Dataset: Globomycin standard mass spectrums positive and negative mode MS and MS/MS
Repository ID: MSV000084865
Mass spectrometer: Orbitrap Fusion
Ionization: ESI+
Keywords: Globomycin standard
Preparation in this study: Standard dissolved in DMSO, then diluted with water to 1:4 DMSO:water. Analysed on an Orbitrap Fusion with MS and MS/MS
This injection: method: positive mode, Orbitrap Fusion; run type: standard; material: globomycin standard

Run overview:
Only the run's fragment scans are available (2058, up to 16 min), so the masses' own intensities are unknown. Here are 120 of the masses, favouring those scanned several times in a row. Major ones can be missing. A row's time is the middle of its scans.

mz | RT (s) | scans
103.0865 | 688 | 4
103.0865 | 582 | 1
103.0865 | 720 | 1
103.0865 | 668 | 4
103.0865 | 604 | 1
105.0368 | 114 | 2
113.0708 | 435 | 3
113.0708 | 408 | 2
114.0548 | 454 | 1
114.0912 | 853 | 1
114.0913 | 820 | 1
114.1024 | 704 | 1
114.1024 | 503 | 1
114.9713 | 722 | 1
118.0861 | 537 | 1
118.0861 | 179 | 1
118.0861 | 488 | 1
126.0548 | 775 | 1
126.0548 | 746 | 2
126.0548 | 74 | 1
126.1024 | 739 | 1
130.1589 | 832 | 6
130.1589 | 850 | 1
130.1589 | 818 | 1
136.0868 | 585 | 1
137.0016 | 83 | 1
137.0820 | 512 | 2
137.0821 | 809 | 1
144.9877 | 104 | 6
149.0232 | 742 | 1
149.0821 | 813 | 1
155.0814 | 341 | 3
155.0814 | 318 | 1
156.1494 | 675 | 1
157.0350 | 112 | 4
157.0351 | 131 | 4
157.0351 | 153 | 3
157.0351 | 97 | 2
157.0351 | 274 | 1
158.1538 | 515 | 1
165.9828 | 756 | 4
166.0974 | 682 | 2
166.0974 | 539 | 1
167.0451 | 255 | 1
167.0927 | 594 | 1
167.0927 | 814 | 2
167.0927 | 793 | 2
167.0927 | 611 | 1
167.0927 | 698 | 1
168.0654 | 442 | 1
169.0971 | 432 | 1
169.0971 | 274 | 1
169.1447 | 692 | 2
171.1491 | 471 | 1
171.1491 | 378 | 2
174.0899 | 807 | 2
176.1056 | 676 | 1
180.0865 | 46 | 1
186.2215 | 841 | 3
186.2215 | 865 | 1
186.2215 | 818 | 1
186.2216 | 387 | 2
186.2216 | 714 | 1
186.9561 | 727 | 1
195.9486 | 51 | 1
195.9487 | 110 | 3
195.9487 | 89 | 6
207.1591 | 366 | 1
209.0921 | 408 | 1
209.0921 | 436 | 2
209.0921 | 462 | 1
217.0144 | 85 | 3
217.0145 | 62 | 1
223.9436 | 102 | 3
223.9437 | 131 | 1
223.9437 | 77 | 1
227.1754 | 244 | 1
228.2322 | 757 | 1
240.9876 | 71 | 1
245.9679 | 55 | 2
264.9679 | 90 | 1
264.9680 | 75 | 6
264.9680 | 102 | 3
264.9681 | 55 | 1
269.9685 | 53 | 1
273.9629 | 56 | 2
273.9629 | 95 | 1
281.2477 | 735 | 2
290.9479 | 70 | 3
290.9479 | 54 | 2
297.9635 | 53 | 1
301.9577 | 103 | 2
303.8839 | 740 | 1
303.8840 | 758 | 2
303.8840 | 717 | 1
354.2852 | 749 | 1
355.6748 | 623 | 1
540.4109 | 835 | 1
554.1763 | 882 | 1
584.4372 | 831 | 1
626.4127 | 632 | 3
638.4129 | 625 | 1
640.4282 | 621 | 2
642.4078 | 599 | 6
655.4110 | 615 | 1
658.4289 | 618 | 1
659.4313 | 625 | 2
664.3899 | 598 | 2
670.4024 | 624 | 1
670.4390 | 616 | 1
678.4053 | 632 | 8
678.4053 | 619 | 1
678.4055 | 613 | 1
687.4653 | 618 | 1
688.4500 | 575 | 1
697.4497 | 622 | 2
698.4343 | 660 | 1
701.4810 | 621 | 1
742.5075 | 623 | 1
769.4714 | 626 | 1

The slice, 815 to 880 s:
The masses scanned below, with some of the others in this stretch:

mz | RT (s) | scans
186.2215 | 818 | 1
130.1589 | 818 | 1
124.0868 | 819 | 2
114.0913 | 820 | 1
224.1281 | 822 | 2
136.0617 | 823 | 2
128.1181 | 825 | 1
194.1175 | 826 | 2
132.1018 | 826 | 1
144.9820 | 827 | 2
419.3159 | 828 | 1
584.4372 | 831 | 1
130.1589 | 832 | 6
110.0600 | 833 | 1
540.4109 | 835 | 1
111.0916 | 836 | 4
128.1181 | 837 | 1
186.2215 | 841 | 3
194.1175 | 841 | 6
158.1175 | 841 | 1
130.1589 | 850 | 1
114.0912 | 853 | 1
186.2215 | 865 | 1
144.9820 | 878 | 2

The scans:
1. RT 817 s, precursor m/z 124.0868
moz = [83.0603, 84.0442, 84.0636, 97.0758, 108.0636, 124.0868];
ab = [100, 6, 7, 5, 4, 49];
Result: Assigned product ions: 97.0758 C5H9N2+, 83.0603 C4H7N2+. Composition C6H10N3+; not identified further. Estimated probability 1.00.

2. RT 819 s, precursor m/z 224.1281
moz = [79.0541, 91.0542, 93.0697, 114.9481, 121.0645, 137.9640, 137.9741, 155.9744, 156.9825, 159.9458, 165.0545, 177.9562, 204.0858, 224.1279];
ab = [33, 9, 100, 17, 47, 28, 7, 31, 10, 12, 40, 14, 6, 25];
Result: Assigned product ions: 121.0645 C8H9O+, 93.0697 C7H9+. Composition C12H18NO3+; not identified further. Estimated probability 0.99.

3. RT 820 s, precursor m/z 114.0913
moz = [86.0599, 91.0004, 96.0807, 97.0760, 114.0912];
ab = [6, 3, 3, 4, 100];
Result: Fragments: 96.0807 C6H10N+, 86.0599 C4H8NO+. C6H12NO+; most likely C6H11NO as [M+H]+. No structure assigned. Estimated probability 0.91.
Structure candidates for C6H11NO [M+H]+, most likely first: 1-Ethyl-2-pyrrolidinone, CCN1CCCC1=O, p=23%; none of these, p=77%

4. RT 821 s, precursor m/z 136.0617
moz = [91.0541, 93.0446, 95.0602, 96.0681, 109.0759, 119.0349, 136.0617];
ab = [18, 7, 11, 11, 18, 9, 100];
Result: Composition C5H6N5+; not identified further.

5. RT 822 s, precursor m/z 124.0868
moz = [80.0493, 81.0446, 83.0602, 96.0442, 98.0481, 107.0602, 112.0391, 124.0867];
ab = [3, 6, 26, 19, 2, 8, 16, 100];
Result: Composition C6H10N3+; not identified further. A better scan would help confirm this. Estimated probability 0.98.

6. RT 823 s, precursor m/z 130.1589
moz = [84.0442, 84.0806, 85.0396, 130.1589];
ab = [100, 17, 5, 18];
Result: Ion formula probably C8H20N+. Some main peaks are unassigned, so the spectrum may be mixed.

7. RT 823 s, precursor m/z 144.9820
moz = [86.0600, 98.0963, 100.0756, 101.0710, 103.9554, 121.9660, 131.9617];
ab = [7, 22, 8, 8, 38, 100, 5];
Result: No annotation.

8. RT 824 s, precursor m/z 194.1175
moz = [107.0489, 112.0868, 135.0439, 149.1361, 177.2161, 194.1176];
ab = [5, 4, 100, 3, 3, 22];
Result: Assigned ions: 135.0439 C8H7O2+, 107.0489 C7H7O+. Composition C11H16NO2+; not identified further. Estimated probability 0.99.

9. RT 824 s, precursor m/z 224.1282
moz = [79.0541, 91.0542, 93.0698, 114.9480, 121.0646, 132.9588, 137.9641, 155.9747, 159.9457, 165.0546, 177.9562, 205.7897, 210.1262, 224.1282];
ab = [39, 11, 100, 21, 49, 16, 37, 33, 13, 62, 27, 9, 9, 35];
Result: Assigned product ions: 165.0546 C9H9O3+, 93.0698 C7H9+. Composition C12H18NO3+; not identified further. Estimated probability 0.99.

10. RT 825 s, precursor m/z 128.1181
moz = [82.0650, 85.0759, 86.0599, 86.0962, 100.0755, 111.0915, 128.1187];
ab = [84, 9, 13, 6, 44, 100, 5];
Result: Assigned ions: 111.0915 C6H11N2+, 86.0962 C5H12N+, 85.0759 C4H9N2+, 82.0650 C5H8N+. C6H14N3+; most likely C6H13N3 as [M+H]+. No structure assigned. Estimated probability 0.88.

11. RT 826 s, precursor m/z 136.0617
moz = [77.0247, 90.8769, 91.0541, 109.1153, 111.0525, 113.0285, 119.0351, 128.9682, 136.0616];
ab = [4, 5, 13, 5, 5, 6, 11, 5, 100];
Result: Ion formula probably C5H6N5+.

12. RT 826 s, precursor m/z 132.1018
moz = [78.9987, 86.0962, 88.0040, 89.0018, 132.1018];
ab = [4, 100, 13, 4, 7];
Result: C6H14NO2+; most likely C6H13NO2 as [M+H]+. No structure assigned. Estimated probability 0.98.
Structure candidates for C6H13NO2 [M+H]+, most likely first: Leucine, CC(C)CC(N)C(=O)O, p=7%; Isoleucine, CCC(C)C(N)C(=O)O, p=6%; Norleucine, CCCCC(N)C(=O)O, p=4%; none of these, p=83%

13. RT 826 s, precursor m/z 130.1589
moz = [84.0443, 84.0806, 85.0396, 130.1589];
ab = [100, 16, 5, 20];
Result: Ion formula probably C8H20N+. Some main peaks are unassigned, so the spectrum may be mixed.

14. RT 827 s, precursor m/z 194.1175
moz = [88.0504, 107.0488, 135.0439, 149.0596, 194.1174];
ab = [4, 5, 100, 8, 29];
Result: Fragments: 149.0596 C9H9O2+, 135.0439 C8H7O2+, 107.0488 C7H7O+. Composition C11H16NO2+; not identified further. Estimated probability 0.99.

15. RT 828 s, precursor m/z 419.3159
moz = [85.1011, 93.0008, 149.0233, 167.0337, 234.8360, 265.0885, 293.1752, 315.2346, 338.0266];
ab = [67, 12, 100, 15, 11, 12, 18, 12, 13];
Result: Assigned ions: 149.0233 C8H5O3+, 85.1011 C6H13+. C26H43O4+; most likely C26H42O4 as [M+H]+. No structure assigned. Estimated probability 0.95.

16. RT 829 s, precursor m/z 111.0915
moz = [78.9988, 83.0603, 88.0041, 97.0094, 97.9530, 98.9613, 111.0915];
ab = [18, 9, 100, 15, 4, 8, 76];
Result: Ion formula probably C6H11N2+. This ion alone may not settle the call. Some main peaks are unassigned, so the spectrum may be mixed.

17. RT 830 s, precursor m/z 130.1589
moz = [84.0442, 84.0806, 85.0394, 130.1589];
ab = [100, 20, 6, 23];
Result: Ion formula probably C8H20N+. Some main peaks are unassigned, so the spectrum may be mixed.

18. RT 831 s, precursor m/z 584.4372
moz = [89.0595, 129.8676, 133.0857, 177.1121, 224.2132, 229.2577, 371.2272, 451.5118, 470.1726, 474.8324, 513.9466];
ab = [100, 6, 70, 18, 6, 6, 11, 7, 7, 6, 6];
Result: C29H62NO10+; most likely C29H58O10 as [M+NH4]+. No structure assigned. Estimated probability 0.95.
Structure candidates for C29H58O10 [M+NH4]+, most likely first: CCCCCCCCCCCCC(=O)OCCOCCOCCOCCOCCOCCOCCOCCO (in silico), p=11%; none of these, p=89%

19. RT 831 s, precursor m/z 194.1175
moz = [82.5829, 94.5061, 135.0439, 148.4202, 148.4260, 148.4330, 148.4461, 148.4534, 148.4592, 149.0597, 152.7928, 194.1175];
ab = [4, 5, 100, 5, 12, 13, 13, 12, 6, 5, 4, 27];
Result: Composition C11H16NO2+; not identified further. A better scan would help confirm this. Estimated probability 0.97.

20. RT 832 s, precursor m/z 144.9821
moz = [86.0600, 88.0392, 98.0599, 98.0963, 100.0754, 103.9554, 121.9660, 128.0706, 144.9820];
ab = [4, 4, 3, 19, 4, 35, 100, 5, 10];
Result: Unassigned.

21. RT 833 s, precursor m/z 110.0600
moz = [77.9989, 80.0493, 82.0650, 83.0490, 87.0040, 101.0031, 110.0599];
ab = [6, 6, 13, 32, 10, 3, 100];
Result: Assigned product ions: 83.0490 C5H7O+, 82.0650 C5H8N+. C6H8NO+; most likely C6H7NO as [M+H]+. No structure assigned. Estimated probability 0.76.
Structure candidates for C6H7NO [M+H]+, most likely first: 3-oxocyclopentanecarbonitrile, N#CC1CCC(=O)C1, p=8%; 6-oxa-1-azatricyclo[3.2.1.03,8]oct-5(8)-ene, C1C2=C3C1CN3CO2, p=8%; spiro[2H-azete-3,2'-5-oxabicyclo[2.1.0]pentane], C1=NCC12CC1OC12, p=4%; none of these, p=80%

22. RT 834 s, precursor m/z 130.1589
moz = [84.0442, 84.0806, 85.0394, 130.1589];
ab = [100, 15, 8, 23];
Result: Ion formula probably C8H20N+. Some main peaks are unassigned, so the spectrum may be mixed.

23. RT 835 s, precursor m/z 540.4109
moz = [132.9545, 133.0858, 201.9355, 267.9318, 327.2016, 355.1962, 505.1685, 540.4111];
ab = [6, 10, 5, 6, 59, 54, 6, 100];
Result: Candidate ion formulas, none certain: C27H58NO9+, score 0.45. Small ions: 133.0858 C6H13O3+. Possible markers: 133.0858 (polyethylene glycol unit).

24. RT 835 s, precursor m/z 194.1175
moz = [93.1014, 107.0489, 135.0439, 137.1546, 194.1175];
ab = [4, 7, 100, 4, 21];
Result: Assigned product ions: 135.0439 C8H7O2+, 107.0489 C7H7O+. Composition C11H16NO2+; not identified further. Estimated probability 0.99.

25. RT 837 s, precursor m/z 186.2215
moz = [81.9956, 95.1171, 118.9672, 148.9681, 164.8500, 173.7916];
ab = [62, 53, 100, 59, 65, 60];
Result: Composition C12H28N+; not identified further. Some main peaks are unassigned, so the spectrum may be mixed.

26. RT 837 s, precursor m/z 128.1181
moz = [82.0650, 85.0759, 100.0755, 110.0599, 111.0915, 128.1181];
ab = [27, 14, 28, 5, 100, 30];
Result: Assigned product ions: 111.0915 C6H11N2+, 82.0650 C5H8N+. C6H14N3+; most likely C6H13N3 as [M+H]+. No structure assigned. Estimated probability 0.88.

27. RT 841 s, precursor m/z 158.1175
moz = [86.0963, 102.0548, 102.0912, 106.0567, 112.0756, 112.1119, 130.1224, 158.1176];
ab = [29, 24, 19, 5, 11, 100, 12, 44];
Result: Fragment formulas: 112.1119 C7H14N+, 86.0963 C5H12N+. C8H16NO2+; most likely C8H15NO2 as [M+H]+. No structure assigned. Estimated probability 0.81.

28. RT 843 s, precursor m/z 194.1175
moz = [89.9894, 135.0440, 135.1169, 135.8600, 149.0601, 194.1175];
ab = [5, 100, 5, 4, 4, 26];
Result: Fragment formulas: 135.1169 C10H15+, 135.0440 C8H7O2+. Composition C11H16NO2+; not identified further. Estimated probability 0.99.

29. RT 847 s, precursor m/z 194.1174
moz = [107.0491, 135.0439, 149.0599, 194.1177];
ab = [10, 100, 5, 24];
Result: Assigned ions: 149.0599 C9H9O2+, 135.0439 C8H7O2+, 107.0491 C7H7O+. Composition C11H16NO2+; not identified further. Estimated probability 0.99.

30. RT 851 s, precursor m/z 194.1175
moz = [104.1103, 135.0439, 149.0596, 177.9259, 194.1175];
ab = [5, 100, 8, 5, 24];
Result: Peaks explained: 149.0596 C9H9O2+, 135.0439 C8H7O2+. Composition C11H16NO2+; not identified further. Estimated probability 0.99.

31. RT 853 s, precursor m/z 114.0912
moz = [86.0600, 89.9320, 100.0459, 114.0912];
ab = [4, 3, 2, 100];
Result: C6H12NO+; most likely C6H11NO as [M+H]+. No structure assigned.

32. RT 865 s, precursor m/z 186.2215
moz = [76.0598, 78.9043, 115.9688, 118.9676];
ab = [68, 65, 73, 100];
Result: Composition C12H28N+; not identified further. Some main peaks are unassigned, so the spectrum may be mixed.

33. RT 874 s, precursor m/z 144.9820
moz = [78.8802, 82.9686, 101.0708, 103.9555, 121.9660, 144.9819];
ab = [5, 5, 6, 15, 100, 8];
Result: Likely inorganic or metal-containing ion. Estimated probability 0.65.

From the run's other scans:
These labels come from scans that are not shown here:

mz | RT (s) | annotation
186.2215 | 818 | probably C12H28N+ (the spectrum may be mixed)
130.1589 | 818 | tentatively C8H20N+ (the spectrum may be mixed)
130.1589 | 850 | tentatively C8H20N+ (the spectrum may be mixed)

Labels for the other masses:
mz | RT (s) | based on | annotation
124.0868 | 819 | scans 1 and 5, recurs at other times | C6H10N3+ (perhaps background, or a peak's tail)
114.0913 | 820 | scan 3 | probably C6H11NO [M+H]+
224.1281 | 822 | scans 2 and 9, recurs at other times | C12H18NO3+ (perhaps background, or a peak's tail)
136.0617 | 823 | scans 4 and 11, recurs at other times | probably C5H6N5+ (perhaps background, or a peak's tail)
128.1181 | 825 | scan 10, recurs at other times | probably C6H13N3 [M+H]+ (perhaps background, or a peak's tail)
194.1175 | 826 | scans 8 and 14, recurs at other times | C11H16NO2+ (perhaps background, or a peak's tail)
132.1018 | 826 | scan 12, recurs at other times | probably C6H13NO2 [M+H]+ (perhaps background, or a peak's tail)
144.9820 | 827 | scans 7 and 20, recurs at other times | not assigned (perhaps background, or a peak's tail)
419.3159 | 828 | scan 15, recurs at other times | probably C26H42O4 [M+H]+ (perhaps background, or a peak's tail)
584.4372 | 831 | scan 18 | probably C29H58O10 [M+NH4]+
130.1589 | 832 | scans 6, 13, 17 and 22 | tentatively C8H20N+ (the spectrum may be mixed)
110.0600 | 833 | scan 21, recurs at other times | probably C6H7NO [M+H]+ (perhaps background, or a peak's tail)
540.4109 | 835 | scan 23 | not assigned
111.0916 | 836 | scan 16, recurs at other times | tentatively C6H11N2+ (the spectrum may be mixed) (perhaps background, or a peak's tail)
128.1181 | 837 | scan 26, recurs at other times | probably C6H13N3 [M+H]+ (perhaps background, or a peak's tail)
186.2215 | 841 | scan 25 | probably C12H28N+ (the spectrum may be mixed)
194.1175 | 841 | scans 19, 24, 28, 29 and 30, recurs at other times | probably C11H16NO2+ (perhaps background, or a peak's tail)
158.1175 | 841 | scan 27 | probably C8H15NO2 [M+H]+
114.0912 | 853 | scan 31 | probably C6H11NO [M+H]+
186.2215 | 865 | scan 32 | probably C12H28N+ (the spectrum may be mixed)
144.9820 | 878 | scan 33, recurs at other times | probably an inorganic or metal-containing ion (perhaps background, or a peak's tail)